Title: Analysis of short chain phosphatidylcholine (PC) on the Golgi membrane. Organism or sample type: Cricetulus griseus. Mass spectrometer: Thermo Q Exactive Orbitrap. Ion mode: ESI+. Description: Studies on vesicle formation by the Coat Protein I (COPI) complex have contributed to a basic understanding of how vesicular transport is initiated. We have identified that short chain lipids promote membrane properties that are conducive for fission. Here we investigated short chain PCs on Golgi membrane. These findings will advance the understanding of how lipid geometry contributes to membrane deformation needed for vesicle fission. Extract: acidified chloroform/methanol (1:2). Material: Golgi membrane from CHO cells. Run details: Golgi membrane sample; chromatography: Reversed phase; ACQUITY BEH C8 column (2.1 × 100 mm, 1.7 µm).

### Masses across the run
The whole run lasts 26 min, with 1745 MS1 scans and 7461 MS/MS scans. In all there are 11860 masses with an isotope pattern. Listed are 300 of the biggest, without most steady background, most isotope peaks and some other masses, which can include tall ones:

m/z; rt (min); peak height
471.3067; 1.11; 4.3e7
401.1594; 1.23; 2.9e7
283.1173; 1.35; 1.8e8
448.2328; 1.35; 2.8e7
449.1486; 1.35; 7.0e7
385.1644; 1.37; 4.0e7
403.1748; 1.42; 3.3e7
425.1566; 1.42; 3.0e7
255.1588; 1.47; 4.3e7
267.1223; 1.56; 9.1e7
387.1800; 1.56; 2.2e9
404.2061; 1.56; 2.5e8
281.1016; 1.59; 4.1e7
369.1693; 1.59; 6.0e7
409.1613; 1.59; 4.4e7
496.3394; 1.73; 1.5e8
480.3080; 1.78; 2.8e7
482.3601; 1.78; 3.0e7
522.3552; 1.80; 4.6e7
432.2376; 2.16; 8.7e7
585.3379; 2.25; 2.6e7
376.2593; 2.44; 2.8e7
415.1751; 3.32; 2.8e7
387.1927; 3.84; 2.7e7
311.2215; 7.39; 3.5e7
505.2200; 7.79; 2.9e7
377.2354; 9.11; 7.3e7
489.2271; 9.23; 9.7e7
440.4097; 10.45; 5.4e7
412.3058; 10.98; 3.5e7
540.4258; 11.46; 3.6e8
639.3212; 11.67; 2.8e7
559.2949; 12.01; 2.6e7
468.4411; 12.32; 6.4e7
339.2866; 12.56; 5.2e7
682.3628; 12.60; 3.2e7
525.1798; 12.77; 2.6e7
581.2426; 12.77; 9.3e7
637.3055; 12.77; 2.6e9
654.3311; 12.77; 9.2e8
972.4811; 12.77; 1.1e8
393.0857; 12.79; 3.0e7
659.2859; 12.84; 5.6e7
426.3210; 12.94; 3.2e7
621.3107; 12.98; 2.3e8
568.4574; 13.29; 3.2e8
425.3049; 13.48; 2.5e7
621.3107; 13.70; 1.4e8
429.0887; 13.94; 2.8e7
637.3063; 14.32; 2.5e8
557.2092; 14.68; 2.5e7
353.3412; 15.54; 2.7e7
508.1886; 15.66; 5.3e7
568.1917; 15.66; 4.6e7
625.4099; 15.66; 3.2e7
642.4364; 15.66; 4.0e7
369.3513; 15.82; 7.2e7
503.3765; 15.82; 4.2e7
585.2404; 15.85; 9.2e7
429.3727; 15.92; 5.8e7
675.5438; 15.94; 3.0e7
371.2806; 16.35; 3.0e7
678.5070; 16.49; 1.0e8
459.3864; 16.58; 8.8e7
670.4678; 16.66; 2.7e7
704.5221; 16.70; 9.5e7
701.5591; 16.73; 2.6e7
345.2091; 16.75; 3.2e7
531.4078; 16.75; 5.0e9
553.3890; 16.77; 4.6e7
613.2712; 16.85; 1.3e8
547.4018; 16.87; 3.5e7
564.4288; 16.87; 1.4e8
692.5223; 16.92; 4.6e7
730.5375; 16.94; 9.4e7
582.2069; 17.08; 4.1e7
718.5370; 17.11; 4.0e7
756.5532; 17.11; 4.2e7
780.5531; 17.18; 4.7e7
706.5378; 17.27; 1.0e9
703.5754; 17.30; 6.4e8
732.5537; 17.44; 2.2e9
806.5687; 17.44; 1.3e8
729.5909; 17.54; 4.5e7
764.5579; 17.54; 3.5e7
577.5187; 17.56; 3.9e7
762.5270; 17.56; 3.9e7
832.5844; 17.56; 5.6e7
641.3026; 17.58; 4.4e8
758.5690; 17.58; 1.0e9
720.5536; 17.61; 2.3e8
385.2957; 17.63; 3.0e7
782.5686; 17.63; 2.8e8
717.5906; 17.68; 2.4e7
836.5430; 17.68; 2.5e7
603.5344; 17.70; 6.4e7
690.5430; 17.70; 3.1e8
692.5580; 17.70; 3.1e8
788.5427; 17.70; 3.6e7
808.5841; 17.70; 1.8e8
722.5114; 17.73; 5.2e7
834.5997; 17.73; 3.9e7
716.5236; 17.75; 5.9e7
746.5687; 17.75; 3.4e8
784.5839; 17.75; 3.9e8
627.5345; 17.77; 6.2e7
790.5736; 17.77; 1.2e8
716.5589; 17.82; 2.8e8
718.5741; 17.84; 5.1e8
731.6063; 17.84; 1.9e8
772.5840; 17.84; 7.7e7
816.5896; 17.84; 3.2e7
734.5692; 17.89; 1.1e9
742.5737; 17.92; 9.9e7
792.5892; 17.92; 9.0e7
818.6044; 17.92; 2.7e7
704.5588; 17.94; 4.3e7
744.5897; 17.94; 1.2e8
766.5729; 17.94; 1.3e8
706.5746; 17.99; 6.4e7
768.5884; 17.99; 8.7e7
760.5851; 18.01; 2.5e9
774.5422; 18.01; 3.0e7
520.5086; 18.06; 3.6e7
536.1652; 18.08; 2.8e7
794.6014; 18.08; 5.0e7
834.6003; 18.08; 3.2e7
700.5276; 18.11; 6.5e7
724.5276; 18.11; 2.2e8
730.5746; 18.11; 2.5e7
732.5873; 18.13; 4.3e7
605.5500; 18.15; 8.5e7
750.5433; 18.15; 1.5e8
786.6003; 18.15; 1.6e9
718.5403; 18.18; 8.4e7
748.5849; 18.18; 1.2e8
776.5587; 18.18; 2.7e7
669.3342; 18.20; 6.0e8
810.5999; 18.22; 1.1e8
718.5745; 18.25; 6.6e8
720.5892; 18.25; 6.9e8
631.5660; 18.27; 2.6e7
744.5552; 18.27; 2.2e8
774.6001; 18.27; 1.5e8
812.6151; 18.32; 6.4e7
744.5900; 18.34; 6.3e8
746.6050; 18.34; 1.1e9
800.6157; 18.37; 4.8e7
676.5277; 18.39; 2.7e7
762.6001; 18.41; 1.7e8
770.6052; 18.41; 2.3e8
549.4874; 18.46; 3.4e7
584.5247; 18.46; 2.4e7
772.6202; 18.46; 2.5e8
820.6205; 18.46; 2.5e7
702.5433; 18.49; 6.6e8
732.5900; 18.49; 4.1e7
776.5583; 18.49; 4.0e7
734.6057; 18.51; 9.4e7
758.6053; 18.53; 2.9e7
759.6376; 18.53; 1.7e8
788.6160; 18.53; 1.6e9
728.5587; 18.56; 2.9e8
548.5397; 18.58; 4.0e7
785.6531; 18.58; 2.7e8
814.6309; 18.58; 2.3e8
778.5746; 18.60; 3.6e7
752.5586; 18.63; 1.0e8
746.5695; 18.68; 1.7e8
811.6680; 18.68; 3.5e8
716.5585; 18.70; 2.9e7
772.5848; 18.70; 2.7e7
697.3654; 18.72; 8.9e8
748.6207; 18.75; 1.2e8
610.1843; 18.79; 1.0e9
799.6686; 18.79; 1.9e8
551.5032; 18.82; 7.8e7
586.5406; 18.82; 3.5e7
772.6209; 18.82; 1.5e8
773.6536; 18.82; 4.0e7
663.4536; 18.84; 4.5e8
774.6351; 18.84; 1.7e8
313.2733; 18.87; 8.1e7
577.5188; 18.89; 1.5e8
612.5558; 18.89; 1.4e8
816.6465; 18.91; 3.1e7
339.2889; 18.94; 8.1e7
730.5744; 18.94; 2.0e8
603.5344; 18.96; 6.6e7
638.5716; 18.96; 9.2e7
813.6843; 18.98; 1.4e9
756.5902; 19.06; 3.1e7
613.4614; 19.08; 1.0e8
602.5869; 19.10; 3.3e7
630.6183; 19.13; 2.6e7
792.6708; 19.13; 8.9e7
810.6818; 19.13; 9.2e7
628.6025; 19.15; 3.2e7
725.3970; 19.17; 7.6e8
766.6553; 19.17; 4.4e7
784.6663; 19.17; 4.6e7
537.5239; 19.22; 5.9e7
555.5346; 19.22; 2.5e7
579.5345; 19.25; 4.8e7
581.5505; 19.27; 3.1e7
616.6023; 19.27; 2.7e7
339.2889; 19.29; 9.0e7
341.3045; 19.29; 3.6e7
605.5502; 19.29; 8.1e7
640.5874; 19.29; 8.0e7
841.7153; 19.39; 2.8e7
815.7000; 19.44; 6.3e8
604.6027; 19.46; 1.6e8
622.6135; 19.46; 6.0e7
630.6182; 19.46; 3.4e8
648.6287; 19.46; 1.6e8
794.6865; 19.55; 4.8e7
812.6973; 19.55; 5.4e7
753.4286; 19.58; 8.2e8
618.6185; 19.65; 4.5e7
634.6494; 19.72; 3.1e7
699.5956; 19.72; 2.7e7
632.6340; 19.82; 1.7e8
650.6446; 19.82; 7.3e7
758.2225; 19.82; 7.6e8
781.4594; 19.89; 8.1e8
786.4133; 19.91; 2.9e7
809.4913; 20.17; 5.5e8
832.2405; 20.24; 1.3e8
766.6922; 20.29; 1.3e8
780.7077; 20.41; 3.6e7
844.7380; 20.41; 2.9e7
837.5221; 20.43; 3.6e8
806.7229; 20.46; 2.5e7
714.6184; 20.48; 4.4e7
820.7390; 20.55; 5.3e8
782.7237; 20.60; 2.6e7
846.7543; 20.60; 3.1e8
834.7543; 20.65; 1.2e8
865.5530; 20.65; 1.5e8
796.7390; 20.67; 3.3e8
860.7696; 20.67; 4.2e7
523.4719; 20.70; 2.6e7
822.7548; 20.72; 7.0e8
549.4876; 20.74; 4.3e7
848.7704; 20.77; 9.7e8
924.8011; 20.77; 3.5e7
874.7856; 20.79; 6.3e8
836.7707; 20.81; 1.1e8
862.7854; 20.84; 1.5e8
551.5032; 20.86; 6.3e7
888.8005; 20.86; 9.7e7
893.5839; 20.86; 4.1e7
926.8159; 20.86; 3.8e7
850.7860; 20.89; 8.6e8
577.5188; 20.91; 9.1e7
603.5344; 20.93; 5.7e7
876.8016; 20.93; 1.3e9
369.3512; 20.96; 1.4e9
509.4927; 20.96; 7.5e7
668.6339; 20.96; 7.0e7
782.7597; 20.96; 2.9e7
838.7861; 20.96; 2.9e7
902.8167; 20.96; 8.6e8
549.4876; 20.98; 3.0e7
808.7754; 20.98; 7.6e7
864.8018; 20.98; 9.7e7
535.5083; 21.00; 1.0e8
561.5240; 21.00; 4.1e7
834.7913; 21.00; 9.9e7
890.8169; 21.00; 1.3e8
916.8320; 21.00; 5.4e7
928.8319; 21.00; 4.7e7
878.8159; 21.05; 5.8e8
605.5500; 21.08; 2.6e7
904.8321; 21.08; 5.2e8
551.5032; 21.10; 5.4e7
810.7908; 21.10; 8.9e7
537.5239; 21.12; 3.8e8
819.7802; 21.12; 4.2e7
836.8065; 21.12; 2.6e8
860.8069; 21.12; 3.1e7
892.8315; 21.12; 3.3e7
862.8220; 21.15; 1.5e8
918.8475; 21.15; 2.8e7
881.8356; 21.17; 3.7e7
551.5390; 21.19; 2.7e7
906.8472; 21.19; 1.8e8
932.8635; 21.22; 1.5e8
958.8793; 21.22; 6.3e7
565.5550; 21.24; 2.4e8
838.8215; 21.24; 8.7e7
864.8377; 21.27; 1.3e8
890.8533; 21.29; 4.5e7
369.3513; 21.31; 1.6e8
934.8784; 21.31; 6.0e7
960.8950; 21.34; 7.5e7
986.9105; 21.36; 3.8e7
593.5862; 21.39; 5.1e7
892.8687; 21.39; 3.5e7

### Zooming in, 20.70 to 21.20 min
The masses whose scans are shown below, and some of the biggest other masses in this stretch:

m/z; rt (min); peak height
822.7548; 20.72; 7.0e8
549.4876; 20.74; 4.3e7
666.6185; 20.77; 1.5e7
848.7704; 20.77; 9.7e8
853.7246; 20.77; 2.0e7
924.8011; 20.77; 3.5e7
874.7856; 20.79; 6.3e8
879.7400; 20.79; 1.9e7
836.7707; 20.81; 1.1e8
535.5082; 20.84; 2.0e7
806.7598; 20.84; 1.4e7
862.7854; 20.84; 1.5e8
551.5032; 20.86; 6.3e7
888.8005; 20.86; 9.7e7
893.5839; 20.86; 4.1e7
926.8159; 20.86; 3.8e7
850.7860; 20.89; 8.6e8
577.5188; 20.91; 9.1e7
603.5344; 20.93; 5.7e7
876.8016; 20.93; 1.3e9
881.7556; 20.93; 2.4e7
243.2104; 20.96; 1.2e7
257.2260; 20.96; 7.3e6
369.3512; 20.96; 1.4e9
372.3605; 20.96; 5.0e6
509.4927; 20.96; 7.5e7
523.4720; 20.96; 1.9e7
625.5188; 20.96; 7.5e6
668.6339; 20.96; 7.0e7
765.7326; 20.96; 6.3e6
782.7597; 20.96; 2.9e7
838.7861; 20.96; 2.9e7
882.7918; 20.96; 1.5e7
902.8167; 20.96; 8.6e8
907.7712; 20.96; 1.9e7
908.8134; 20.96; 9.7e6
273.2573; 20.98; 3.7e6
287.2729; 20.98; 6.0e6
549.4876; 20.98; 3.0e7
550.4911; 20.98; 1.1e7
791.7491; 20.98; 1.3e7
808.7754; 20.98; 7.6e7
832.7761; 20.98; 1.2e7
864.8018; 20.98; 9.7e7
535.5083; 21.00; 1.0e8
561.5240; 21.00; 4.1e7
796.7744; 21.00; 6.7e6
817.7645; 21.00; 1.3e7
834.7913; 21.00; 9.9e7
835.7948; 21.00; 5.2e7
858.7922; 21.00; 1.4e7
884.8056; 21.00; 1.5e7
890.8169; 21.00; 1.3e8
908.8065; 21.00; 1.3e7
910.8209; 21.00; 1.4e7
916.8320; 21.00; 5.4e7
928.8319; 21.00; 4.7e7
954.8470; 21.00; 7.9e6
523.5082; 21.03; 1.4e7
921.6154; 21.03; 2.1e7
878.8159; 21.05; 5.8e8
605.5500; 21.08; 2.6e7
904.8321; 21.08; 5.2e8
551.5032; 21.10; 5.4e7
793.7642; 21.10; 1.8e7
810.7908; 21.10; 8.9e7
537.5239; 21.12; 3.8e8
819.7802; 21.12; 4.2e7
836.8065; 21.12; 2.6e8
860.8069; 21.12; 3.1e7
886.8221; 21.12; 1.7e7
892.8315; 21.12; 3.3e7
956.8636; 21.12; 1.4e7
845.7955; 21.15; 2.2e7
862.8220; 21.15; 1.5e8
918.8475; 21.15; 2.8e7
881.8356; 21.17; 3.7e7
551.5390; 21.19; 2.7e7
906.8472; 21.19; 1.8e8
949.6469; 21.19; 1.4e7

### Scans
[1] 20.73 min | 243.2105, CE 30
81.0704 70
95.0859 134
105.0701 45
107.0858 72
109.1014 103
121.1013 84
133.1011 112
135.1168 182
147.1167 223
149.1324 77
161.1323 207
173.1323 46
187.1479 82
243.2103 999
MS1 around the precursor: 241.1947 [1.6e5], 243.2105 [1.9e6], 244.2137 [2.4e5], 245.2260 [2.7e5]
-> The ion is C18H27+. Estimated probability 1.00.
Peak formulas, by exact mass:
  81.0704 = C6H9+
  95.0859 = C7H11+
  105.0701 = C8H9+
  107.0858 = C8H11+
  109.1014 = C8H13+
  121.1013 = C9H13+
  133.1011 = C10H13+
  135.1168 = C10H15+
  147.1167 = C11H15+ loss of C7H12
  149.1324 = C11H17+ loss of C7H10
  161.1323 = C12H17+ loss of C6H10
  173.1323 = C13H17+ loss of C5H10
  187.1479 = C14H19+ loss of C4H8
  243.2103 = C18H27+ (precursor)

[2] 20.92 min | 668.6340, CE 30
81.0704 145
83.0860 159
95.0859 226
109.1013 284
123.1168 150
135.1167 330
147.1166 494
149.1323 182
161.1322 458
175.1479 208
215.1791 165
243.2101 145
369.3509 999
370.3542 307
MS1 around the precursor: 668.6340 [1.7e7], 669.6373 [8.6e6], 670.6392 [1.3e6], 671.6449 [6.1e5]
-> Lipid: CE 18:1 (C45H78O2, [M+NH4]+).
Peak formulas, by exact mass:
  81.0704 = C6H9+
  83.0860 = C6H11+
  95.0859 = C7H11+
  109.1013 = C8H13+
  135.1167 = C10H15+
  147.1166 = C11H15+
  149.1323 = C11H17+
  161.1322 = C12H17+
  175.1479 = C13H19+
  215.1791 = C16H23+
  369.3509 = C27H45+

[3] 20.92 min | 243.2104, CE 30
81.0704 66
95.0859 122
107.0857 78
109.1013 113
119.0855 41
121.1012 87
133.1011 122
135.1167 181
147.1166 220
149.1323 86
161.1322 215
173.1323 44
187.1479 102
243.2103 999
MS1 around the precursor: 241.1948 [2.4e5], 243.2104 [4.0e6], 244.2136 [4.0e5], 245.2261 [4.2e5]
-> The ion is C18H27+. Estimated probability 1.00.
Peak formulas, by exact mass:
  81.0704 = C6H9+
  95.0859 = C7H11+
  107.0857 = C8H11+
  109.1013 = C8H13+
  119.0855 = C9H11+
  121.1012 = C9H13+
  133.1011 = C10H13+
  135.1167 = C10H15+
  147.1166 = C11H15+ loss of C7H12
  149.1323 = C11H17+ loss of C7H10
  161.1322 = C12H17+ loss of C6H10
  173.1323 = C13H17+ loss of C5H10
  187.1479 = C14H19+ loss of C4H8
  243.2103 = C18H27+ (precursor)

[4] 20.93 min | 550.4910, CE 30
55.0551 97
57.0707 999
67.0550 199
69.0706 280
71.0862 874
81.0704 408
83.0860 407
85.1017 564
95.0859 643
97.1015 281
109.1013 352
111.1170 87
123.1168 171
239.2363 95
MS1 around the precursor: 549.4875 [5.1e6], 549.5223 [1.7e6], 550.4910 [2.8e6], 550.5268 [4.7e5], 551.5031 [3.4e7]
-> The ion is C35H65O4+. The selected precursor is its M+1 isotope peak. Estimated probability 0.91.

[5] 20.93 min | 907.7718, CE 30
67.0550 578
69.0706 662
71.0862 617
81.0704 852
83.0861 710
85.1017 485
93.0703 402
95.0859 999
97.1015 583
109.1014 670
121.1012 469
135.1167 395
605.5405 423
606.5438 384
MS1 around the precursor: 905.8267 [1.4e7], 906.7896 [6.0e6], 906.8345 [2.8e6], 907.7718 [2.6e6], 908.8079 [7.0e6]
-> Best ion formula, uncertain: C57H104NaO6+.
Peak formulas, by exact mass:
  67.0550 = C5H7+
  69.0706 = C5H9+
  71.0862 = C5H11+
  81.0704 = C6H9+
  83.0861 = C6H11+
  85.1017 = C6H13+
  93.0703 = C7H9+
  95.0859 = C7H11+
  97.1015 = C7H13+
  109.1014 = C8H13+
  121.1012 = C9H13+
  135.1167 = C10H15+

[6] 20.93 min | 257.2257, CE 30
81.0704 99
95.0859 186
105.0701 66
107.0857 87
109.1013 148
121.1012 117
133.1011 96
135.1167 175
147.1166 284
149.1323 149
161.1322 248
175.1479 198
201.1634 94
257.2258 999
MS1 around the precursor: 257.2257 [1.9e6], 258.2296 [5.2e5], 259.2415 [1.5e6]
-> The ion is C19H29+. Estimated probability 1.00.
Chance of each structure:
  0.17 Androstane-3,17-diol, CC12CCC3C(CCC4CC(O)CCC43C)C1CCC2O as [M+H-2H2O]+
  0.09 CC12CCCC1C1CC=C3CC(O)CCC3(C)C1CC2 as [M+H-H2O]+
  0.09 CC12CCCC=C1CCC1C2CCC2(C)C(O)CCC12 as [M+H-H2O]+
  0.65 other
Peak formulas, by exact mass:
  81.0704 = C6H9+
  95.0859 = C7H11+
  105.0701 = C8H9+
  107.0857 = C8H11+
  109.1013 = C8H13+
  121.1012 = C9H13+
  133.1011 = C10H13+
  135.1167 = C10H15+
  147.1166 = C11H15+
  149.1323 = C11H17+
  161.1322 = C12H17+ loss of C7H12
  175.1479 = C13H19+ loss of C6H10
  201.1634 = C15H21+ loss of C4H8
  257.2258 = C19H29+ (precursor)

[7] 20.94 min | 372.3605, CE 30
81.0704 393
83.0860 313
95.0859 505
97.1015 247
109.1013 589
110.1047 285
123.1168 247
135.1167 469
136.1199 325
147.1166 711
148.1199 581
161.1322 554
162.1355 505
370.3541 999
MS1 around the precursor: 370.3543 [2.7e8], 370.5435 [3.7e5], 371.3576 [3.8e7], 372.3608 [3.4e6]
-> Low-mass fragments fit 161.1322 C12H17+, 147.1166 C11H15+, 135.1167 C10H15+, 109.1013 C8H13+, 97.1015 C7H13+, 95.0859 C7H11+, 83.0860 C6H11+, 81.0704 C6H9+.

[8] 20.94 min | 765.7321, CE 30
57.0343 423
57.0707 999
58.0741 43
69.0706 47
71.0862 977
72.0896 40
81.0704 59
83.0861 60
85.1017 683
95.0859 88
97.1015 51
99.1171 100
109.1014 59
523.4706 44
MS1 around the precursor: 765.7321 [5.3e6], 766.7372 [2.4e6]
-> Best ion formula, uncertain: C49H97O5+.
Peak formulas, by exact mass:
  57.0343 = C3H5O+
  57.0707 = C4H9+
  69.0706 = C5H9+
  71.0862 = C5H11+
  81.0704 = C6H9+
  83.0861 = C6H11+
  85.1017 = C6H13+
  95.0859 = C7H11+
  97.1015 = C7H13+
  99.1171 = C7H15+
  109.1014 = C8H13+

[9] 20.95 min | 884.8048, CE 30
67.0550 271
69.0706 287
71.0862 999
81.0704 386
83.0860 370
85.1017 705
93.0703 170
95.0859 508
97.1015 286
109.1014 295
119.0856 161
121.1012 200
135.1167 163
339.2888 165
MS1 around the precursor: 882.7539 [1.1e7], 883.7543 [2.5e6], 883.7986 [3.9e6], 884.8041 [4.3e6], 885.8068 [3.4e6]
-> Low-mass fragments fit 135.1167 C10H15+, 121.1012 C9H13+, 119.0856 C9H11+, 109.1014 C8H13+, 97.1015 C7H13+, 95.0859 C7H11+, 93.0703 C7H9+, 85.1017 C6H13+, 83.0860 C6H11+, 81.0704 C6H9+, 71.0862 C5H11+, 69.0706 C5H9+, 67.0550 C5H7+.

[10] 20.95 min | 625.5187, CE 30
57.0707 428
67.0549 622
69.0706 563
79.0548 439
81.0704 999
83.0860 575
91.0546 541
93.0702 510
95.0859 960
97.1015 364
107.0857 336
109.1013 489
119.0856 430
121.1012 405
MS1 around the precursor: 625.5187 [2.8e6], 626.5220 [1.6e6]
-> The ion is C41H69O4+. Estimated probability 0.99. Class: Glycerolipids.
Peak formulas, by exact mass:
  57.0707 = C4H9+
  67.0549 = C5H7+
  69.0706 = C5H9+
  79.0548 = C6H7+
  81.0704 = C6H9+
  83.0860 = C6H11+
  91.0546 = C7H7+
  93.0702 = C7H9+
  95.0859 = C7H11+
  97.1015 = C7H13+
  107.0857 = C8H11+
  109.1013 = C8H13+
  119.0856 = C9H11+
  121.1012 = C9H13+

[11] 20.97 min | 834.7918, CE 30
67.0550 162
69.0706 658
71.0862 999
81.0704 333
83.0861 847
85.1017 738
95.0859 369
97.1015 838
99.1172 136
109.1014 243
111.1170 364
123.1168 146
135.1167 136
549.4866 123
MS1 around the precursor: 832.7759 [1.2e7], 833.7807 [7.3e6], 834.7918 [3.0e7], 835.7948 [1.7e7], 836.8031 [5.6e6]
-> Ion C53H104NO5+, likely [M+NH4]+ of C53H100O5; structure open. Estimated probability 0.97. Class: Glycerolipids.
Peak formulas, by exact mass:
  67.0550 = C5H7+
  69.0706 = C5H9+
  71.0862 = C5H11+
  81.0704 = C6H9+
  83.0861 = C6H11+
  85.1017 = C6H13+
  95.0859 = C7H11+
  97.1015 = C7H13+
  99.1172 = C7H15+
  109.1014 = C8H13+
  111.1170 = C8H15+
  135.1167 = C10H15+

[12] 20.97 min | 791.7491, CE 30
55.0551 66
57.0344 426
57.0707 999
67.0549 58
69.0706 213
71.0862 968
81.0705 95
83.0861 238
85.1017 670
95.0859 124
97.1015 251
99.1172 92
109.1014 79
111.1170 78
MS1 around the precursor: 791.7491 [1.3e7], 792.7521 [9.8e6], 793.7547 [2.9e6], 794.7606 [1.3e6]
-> Best ion formula, uncertain: C51H99O5+.
Peak formulas, by exact mass:
  55.0551 = C4H7+
  57.0344 = C3H5O+
  57.0707 = C4H9+
  67.0549 = C5H7+
  69.0706 = C5H9+
  71.0862 = C5H11+
  81.0705 = C6H9+
  83.0861 = C6H11+
  85.1017 = C6H13+
  95.0859 = C7H11+
  97.1015 = C7H13+
  99.1172 = C7H15+
  109.1014 = C8H13+
  111.1170 = C8H15+

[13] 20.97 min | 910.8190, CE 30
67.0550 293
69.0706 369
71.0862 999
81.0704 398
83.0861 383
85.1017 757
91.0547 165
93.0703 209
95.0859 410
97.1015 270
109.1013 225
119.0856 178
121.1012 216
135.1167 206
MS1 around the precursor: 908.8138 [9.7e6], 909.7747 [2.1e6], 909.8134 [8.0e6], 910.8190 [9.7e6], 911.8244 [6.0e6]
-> Best ion formula, uncertain: C59H108NO5+. Estimated probability 0.52.
Peak formulas, by exact mass:
  67.0550 = C5H7+
  69.0706 = C5H9+
  71.0862 = C5H11+
  81.0704 = C6H9+
  83.0861 = C6H11+
  85.1017 = C6H13+
  91.0547 = C7H7+
  93.0703 = C7H9+
  95.0859 = C7H11+
  97.1015 = C7H13+
  109.1013 = C8H13+
  119.0856 = C9H11+
  121.1012 = C9H13+
  135.1167 = C10H15+

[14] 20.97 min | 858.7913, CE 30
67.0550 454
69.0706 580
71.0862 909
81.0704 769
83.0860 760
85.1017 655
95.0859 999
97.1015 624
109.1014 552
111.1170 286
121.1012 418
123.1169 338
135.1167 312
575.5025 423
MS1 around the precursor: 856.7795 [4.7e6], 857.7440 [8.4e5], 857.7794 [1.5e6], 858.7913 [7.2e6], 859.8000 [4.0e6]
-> Best ion formula, uncertain: C55H104NO5+. Estimated probability 0.69.
Peak formulas, by exact mass:
  67.0550 = C5H7+
  69.0706 = C5H9+
  71.0862 = C5H11+
  81.0704 = C6H9+
  83.0860 = C6H11+
  85.1017 = C6H13+
  95.0859 = C7H11+
  97.1015 = C7H13+
  109.1014 = C8H13+
  111.1170 = C8H15+
  121.1012 = C9H13+
  135.1167 = C10H15+
  575.5025 = C37H67O4+

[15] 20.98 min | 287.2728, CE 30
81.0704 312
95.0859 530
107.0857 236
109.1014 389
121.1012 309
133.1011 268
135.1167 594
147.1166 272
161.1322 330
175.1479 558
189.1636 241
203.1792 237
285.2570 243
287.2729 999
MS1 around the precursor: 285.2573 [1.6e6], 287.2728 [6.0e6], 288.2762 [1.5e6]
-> The ion is C21H35+. Estimated probability 0.99.
Peak formulas, by exact mass:
  81.0704 = C6H9+
  95.0859 = C7H11+
  107.0857 = C8H11+
  109.1014 = C8H13+
  121.1012 = C9H13+
  133.1011 = C10H13+
  135.1167 = C10H15+
  147.1166 = C11H15+
  161.1322 = C12H17+
  175.1479 = C13H19+
  189.1636 = C14H21+ loss of C7H14
  203.1792 = C15H23+ loss of C6H12
  287.2729 = C21H35+ (precursor)

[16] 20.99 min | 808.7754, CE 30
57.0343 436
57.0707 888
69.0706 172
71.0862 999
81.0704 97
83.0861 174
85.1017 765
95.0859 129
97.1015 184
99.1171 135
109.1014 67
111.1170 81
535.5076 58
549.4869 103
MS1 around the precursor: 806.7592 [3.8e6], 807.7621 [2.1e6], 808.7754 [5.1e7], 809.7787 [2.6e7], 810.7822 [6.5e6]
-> Ion C51H102NO5+, likely [M+NH4]+ of C51H98O5; structure open. Estimated probability 0.98. Class: Glycerolipids.
Peak formulas, by exact mass:
  57.0343 = C3H5O+
  57.0707 = C4H9+
  69.0706 = C5H9+
  71.0862 = C5H11+
  81.0704 = C6H9+
  83.0861 = C6H11+
  85.1017 = C6H13+
  95.0859 = C7H11+
  97.1015 = C7H13+
  99.1171 = C7H15+
  109.1014 = C8H13+
  111.1170 = C8H15+
  535.5076 = C35H67O3+

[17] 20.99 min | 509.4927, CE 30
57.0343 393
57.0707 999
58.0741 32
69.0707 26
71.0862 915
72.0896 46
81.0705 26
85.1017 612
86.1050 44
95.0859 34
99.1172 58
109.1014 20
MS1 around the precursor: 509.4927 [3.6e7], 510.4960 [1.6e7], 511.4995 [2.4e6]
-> Best ion formula, uncertain: C33H65O3+. Estimated probability 0.80.
Peak formulas, by exact mass:
  57.0343 = C3H5O+
  57.0707 = C4H9+
  71.0862 = C5H11+
  85.1017 = C6H13+
  99.1172 = C7H15+

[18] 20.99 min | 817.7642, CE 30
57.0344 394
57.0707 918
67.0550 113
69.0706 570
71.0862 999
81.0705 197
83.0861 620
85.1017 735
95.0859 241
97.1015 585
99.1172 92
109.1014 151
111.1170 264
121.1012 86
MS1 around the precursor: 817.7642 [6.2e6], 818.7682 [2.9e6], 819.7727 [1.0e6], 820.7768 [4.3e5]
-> Elutes with scan 11, and the two masses fit one molecule, C53H100O5, as [M+NH4]+ there and [M+H]+ here. That would make the ion C53H101O5+.
Peak formulas, by exact mass:
  57.0344 = C3H5O+
  57.0707 = C4H9+
  67.0550 = C5H7+
  69.0706 = C5H9+
  71.0862 = C5H11+
  81.0705 = C6H9+
  83.0861 = C6H11+
  85.1017 = C6H13+
  95.0859 = C7H11+
  97.1015 = C7H13+
  99.1172 = C7H15+
  109.1014 = C8H13+
  111.1170 = C8H15+
  121.1012 = C9H13+

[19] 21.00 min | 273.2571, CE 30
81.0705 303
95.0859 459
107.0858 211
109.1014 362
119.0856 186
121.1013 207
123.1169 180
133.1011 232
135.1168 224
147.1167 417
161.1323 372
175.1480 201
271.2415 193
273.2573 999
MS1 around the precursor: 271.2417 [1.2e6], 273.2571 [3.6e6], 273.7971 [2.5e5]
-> The ion is C20H33+. Estimated probability 1.00.
Peak formulas, by exact mass:
  81.0705 = C6H9+
  95.0859 = C7H11+
  107.0858 = C8H11+
  109.1014 = C8H13+
  119.0856 = C9H11+
  121.1013 = C9H13+
  133.1011 = C10H13+
  135.1168 = C10H15+
  147.1167 = C11H15+
  161.1323 = C12H17+
  175.1480 = C13H19+ loss of C7H14
  273.2573 = C20H33+ (precursor)

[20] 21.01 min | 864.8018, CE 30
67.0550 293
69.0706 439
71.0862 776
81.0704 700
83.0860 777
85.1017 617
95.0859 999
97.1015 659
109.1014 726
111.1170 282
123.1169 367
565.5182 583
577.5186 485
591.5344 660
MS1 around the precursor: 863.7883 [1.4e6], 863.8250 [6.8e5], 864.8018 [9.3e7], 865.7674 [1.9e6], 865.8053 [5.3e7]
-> [M+NH4]+ of TG 51:1, C54H102O6 (rule-based lipid annotation). Only the total of carbons and double bonds is known.
Peak formulas, by exact mass:
  67.0550 = C5H7+
  69.0706 = C5H9+
  71.0862 = C5H11+
  81.0704 = C6H9+
  83.0860 = C6H11+
  85.1017 = C6H13+
  95.0859 = C7H11+
  97.1015 = C7H13+
  109.1014 = C8H13+
  111.1170 = C8H15+
  565.5182 = C36H69O4+
  577.5186 = C37H69O4+
  591.5344 = C38H71O4+

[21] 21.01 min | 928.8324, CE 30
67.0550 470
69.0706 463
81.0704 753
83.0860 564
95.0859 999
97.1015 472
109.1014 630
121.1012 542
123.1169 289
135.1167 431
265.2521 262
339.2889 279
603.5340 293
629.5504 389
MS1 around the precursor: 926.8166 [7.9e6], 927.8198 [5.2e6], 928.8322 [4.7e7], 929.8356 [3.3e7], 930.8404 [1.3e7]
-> Lipid: TG 56:4 (C59H106O6, [M+NH4]+).
Peak formulas, by exact mass:
  67.0550 = C5H7+
  69.0706 = C5H9+
  81.0704 = C6H9+
  83.0860 = C6H11+
  95.0859 = C7H11+
  97.1015 = C7H13+
  109.1014 = C8H13+
  121.1012 = C9H13+
  135.1167 = C10H15+
  265.2521 = C18H33O+
  339.2889 = C21H39O3+
  603.5340 = C39H71O4+
  629.5504 = C41H73O4+

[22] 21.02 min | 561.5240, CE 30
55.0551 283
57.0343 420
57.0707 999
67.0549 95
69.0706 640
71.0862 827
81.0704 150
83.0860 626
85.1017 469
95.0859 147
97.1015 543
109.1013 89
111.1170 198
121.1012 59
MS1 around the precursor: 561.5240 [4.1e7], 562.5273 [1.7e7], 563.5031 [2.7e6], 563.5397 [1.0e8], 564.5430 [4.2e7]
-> Low-mass fragments fit 121.1012 C9H13+, 111.1170 C8H15+, 109.1013 C8H13+, 97.1015 C7H13+, 95.0859 C7H11+, 85.1017 C6H13+, 83.0860 C6H11+, 81.0704 C6H9+, 71.0862 C5H11+, 69.0706 C5H9+, 67.0549 C5H7+.

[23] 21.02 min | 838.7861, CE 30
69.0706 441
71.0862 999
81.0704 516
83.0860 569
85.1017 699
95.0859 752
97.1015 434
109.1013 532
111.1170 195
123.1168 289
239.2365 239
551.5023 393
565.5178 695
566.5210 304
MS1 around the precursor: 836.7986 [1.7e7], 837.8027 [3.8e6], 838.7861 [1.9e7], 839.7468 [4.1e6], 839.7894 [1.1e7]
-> Level 3: TG 49:0 | C52H100O6 | [M+NH4]+.
Peak formulas, by exact mass:
  69.0706 = C5H9+
  71.0862 = C5H11+
  81.0704 = C6H9+
  83.0860 = C6H11+
  85.1017 = C6H13+
  95.0859 = C7H11+
  97.1015 = C7H13+
  109.1013 = C8H13+
  111.1170 = C8H15+
  239.2365 = C16H31O+

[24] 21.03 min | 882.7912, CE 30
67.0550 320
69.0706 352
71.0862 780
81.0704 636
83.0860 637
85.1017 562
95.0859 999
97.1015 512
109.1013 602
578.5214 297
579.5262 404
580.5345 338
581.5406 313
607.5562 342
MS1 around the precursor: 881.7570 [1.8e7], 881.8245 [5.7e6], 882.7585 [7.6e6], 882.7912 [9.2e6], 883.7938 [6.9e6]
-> Low-mass fragments fit 109.1013 C8H13+, 97.1015 C7H13+, 95.0859 C7H11+, 85.1017 C6H13+, 83.0860 C6H11+, 81.0704 C6H9+, 71.0862 C5H11+, 69.0706 C5H9+, 67.0550 C5H7+.

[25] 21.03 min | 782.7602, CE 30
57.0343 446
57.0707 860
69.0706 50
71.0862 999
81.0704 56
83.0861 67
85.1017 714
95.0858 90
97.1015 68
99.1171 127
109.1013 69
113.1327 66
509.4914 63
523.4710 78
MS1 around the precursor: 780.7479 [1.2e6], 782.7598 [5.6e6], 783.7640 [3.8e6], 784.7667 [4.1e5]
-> Ion C49H100NO5+, likely [M+NH4]+ of C49H96O5; structure open. Estimated probability 0.94. Class: Glycerolipids.
Peak formulas, by exact mass:
  57.0343 = C3H5O+
  57.0707 = C4H9+
  69.0706 = C5H9+
  71.0862 = C5H11+
  81.0704 = C6H9+
  83.0861 = C6H11+
  85.1017 = C6H13+
  95.0858 = C7H11+
  97.1015 = C7H13+
  99.1171 = C7H15+
  109.1013 = C8H13+
  113.1327 = C8H17+

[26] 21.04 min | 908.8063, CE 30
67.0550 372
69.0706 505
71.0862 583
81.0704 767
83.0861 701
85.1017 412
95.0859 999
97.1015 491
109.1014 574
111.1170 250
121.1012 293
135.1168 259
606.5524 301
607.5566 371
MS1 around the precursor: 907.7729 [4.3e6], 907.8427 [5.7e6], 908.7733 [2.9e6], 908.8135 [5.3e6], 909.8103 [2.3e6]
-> Low-mass fragments fit 135.1168 C10H15+, 121.1012 C9H13+, 111.1170 C8H15+, 109.1014 C8H13+, 97.1015 C7H13+, 95.0859 C7H11+, 85.1017 C6H13+, 83.0861 C6H11+, 81.0704 C6H9+, 71.0862 C5H11+, 69.0706 C5H9+, 67.0550 C5H7+.

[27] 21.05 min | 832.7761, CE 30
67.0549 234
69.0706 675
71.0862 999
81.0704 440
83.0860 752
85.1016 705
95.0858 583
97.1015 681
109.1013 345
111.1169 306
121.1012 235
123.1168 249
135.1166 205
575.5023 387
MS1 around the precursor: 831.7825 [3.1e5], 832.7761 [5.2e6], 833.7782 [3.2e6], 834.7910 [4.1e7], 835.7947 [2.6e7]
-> Ion C53H102NO5+, likely [M+NH4]+ of C53H98O5; structure open. Estimated probability 0.90.
Peak formulas, by exact mass:
  67.0549 = C5H7+
  69.0706 = C5H9+
  71.0862 = C5H11+
  81.0704 = C6H9+
  83.0860 = C6H11+
  85.1016 = C6H13+
  95.0858 = C7H11+
  97.1015 = C7H13+
  109.1013 = C8H13+
  111.1169 = C8H15+
  121.1012 = C9H13+
  135.1166 = C10H15+
  575.5023 = C37H67O4+

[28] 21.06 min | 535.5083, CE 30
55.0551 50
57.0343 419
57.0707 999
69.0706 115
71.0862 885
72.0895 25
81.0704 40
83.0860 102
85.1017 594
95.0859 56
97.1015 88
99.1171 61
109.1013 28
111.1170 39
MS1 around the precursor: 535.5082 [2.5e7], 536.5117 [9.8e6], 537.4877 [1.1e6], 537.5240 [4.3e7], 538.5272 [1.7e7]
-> Low-mass fragments fit 99.1171 C7H15+, 97.1015 C7H13+, 95.0859 C7H11+, 85.1017 C6H13+, 83.0860 C6H11+, 71.0862 C5H11+, 69.0706 C5H9+.

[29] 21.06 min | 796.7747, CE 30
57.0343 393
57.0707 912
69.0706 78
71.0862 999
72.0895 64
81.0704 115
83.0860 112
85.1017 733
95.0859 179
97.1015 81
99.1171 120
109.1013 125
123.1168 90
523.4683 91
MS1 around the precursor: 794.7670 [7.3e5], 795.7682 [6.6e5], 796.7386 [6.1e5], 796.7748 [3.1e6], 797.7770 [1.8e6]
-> Ion C50H102NO5+, likely [M+NH4]+ of C50H98O5; structure open. Estimated probability 0.97.
Peak formulas, by exact mass:
  57.0343 = C3H5O+
  57.0707 = C4H9+
  69.0706 = C5H9+
  71.0862 = C5H11+
  81.0704 = C6H9+
  83.0860 = C6H11+
  85.1017 = C6H13+
  95.0859 = C7H11+
  97.1015 = C7H13+
  99.1171 = C7H15+
  109.1013 = C8H13+

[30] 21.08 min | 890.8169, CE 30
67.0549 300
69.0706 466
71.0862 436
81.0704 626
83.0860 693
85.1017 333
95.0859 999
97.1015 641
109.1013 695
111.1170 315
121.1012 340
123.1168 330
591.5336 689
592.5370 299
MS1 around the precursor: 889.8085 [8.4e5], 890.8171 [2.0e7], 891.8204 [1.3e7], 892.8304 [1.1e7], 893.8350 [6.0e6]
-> triacylglycerol; TG 53:2; C56H104O6; [M+NH4]+.
Peak formulas, by exact mass:
  67.0549 = C5H7+
  69.0706 = C5H9+
  71.0862 = C5H11+
  81.0704 = C6H9+
  83.0860 = C6H11+
  85.1017 = C6H13+
  95.0859 = C7H11+
  97.1015 = C7H13+
  109.1013 = C8H13+
  111.1170 = C8H15+
  121.1012 = C9H13+
  591.5336 = C38H71O4+

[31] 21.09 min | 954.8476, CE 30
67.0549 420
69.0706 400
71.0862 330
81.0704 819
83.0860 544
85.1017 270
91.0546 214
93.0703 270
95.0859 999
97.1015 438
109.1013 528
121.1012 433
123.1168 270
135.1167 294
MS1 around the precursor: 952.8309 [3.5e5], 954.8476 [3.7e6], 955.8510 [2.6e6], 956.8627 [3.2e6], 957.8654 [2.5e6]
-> Ion C61H112NO6+, likely [M+NH4]+ of C61H108O6; structure open. Estimated probability 0.96.
Peak formulas, by exact mass:
  67.0549 = C5H7+
  69.0706 = C5H9+
  71.0862 = C5H11+
  81.0704 = C6H9+
  83.0860 = C6H11+
  85.1017 = C6H13+
  91.0546 = C7H7+
  93.0703 = C7H9+
  95.0859 = C7H11+
  97.1015 = C7H13+
  109.1013 = C8H13+
  121.1012 = C9H13+
  135.1167 = C10H15+

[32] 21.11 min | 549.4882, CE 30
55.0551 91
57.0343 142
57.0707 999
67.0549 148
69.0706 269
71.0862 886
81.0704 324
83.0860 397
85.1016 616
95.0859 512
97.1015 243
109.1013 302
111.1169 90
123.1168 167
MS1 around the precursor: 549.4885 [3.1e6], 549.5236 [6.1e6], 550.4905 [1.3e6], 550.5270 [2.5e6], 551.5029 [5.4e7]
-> The ion is C35H65O4+. Estimated probability 0.97.
Peak formulas, by exact mass:
  55.0551 = C4H7+
  57.0343 = C3H5O+
  57.0707 = C4H9+
  67.0549 = C5H7+
  69.0706 = C5H9+
  71.0862 = C5H11+
  81.0704 = C6H9+
  83.0860 = C6H11+
  85.1016 = C6H13+
  95.0859 = C7H11+
  97.1015 = C7H13+
  109.1013 = C8H13+
  111.1169 = C8H15+

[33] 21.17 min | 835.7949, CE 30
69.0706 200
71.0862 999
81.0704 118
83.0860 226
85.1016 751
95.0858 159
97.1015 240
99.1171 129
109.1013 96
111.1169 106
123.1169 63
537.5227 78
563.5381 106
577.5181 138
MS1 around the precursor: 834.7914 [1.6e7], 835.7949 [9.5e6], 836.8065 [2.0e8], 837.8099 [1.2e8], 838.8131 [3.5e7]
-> Best ion formula, uncertain: C53H104NO5+.

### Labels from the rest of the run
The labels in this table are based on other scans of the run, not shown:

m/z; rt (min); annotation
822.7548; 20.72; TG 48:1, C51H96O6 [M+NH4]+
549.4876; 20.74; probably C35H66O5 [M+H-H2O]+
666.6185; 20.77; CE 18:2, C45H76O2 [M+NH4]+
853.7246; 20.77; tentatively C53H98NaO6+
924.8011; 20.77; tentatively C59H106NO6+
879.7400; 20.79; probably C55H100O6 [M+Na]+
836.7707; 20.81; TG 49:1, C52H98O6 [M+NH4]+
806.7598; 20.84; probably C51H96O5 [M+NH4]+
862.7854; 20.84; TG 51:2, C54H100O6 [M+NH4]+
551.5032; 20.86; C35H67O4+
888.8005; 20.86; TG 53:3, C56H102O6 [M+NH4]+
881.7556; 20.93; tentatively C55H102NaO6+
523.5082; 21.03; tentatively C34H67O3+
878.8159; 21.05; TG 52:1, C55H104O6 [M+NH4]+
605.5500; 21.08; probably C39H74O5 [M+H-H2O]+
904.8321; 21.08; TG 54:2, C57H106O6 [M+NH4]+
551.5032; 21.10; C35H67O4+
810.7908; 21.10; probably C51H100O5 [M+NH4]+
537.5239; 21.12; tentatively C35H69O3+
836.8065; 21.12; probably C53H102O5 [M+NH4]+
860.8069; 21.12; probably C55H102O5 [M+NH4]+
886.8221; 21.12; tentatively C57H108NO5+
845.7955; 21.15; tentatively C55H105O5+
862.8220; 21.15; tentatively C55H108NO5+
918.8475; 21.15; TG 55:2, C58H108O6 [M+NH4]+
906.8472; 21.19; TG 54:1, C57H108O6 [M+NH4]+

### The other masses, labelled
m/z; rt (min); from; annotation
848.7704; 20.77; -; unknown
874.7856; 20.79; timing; probably [M+NH4]+ of the molecule that gives 879.7400 (C55H100O6)
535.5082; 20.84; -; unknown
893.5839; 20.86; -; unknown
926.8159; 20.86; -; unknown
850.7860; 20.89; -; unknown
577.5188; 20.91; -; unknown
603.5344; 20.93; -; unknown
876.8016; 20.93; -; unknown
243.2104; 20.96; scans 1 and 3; C18H27+
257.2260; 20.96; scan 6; C19H29+
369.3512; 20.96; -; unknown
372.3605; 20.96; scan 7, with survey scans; probably an isotope peak of 369.3512
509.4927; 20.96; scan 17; tentatively C33H65O3+
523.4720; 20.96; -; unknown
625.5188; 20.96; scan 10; C41H69O4+
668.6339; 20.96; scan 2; CE 18:1, C45H78O2 [M+NH4]+
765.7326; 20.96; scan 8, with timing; probably [M+H]+ of the molecule that gives 782.7597 (C49H96O5)
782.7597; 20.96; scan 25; probably C49H96O5 [M+NH4]+
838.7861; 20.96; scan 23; TG 49:0, C52H100O6 [M+NH4]+
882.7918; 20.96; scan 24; unknown
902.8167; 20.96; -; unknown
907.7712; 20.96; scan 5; tentatively C57H104NaO6+
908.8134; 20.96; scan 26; unknown
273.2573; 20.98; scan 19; C20H33+
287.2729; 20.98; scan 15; C21H35+
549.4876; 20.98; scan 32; C35H65O4+
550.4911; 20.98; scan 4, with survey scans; probably an isotope peak of 549.4876
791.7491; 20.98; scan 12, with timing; probably [M+H]+ of the molecule that gives 808.7754 (C51H98O5)
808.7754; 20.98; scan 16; probably C51H98O5 [M+NH4]+
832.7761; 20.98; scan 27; probably C53H98O5 [M+NH4]+
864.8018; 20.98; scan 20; TG 51:1, C54H102O6 [M+NH4]+
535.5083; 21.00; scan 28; unknown
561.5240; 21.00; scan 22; unknown
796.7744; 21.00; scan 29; probably C50H98O5 [M+NH4]+
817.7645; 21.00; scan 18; tentatively C53H101O5+
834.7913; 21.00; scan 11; probably C53H100O5 [M+NH4]+
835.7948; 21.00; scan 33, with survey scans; probably an isotope peak of 834.7913
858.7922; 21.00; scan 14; tentatively C55H104NO5+
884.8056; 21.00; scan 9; unknown
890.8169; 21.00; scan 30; TG 53:2, C56H104O6 [M+NH4]+
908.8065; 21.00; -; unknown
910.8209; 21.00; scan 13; tentatively C59H108NO5+
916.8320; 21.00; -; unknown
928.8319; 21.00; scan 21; TG 56:4, C59H106O6 [M+NH4]+
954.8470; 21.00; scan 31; probably C61H108O6 [M+NH4]+
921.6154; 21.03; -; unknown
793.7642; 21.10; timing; probably [M+H]+ of the molecule that gives 810.7908 (C51H100O5)
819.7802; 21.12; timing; probably [M+H]+ of the molecule that gives 836.8065 (C53H102O5)
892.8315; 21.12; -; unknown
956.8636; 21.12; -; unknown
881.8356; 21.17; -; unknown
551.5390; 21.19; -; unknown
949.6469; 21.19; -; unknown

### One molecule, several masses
- At 20.79 min, 2 masses probably come from one molecule, C55H100O6: 879.7400 [M+Na]+ and 874.7856 [M+NH4]+.
- At 20.96 min, 2 masses probably come from one molecule, C49H96O5: 782.7597 [M+NH4]+ and 765.7326 [M+H]+.
- At 20.98 min, 2 masses probably come from one molecule, C51H98O5: 808.7754 [M+NH4]+ and 791.7491 [M+H]+.
- At 21.10 min, 2 masses probably come from one molecule, C51H100O5: 810.7908 [M+NH4]+ and 793.7642 [M+H]+.
- At 21.12 min, 2 masses probably come from one molecule, C53H102O5: 836.8065 [M+NH4]+ and 819.7802 [M+H]+.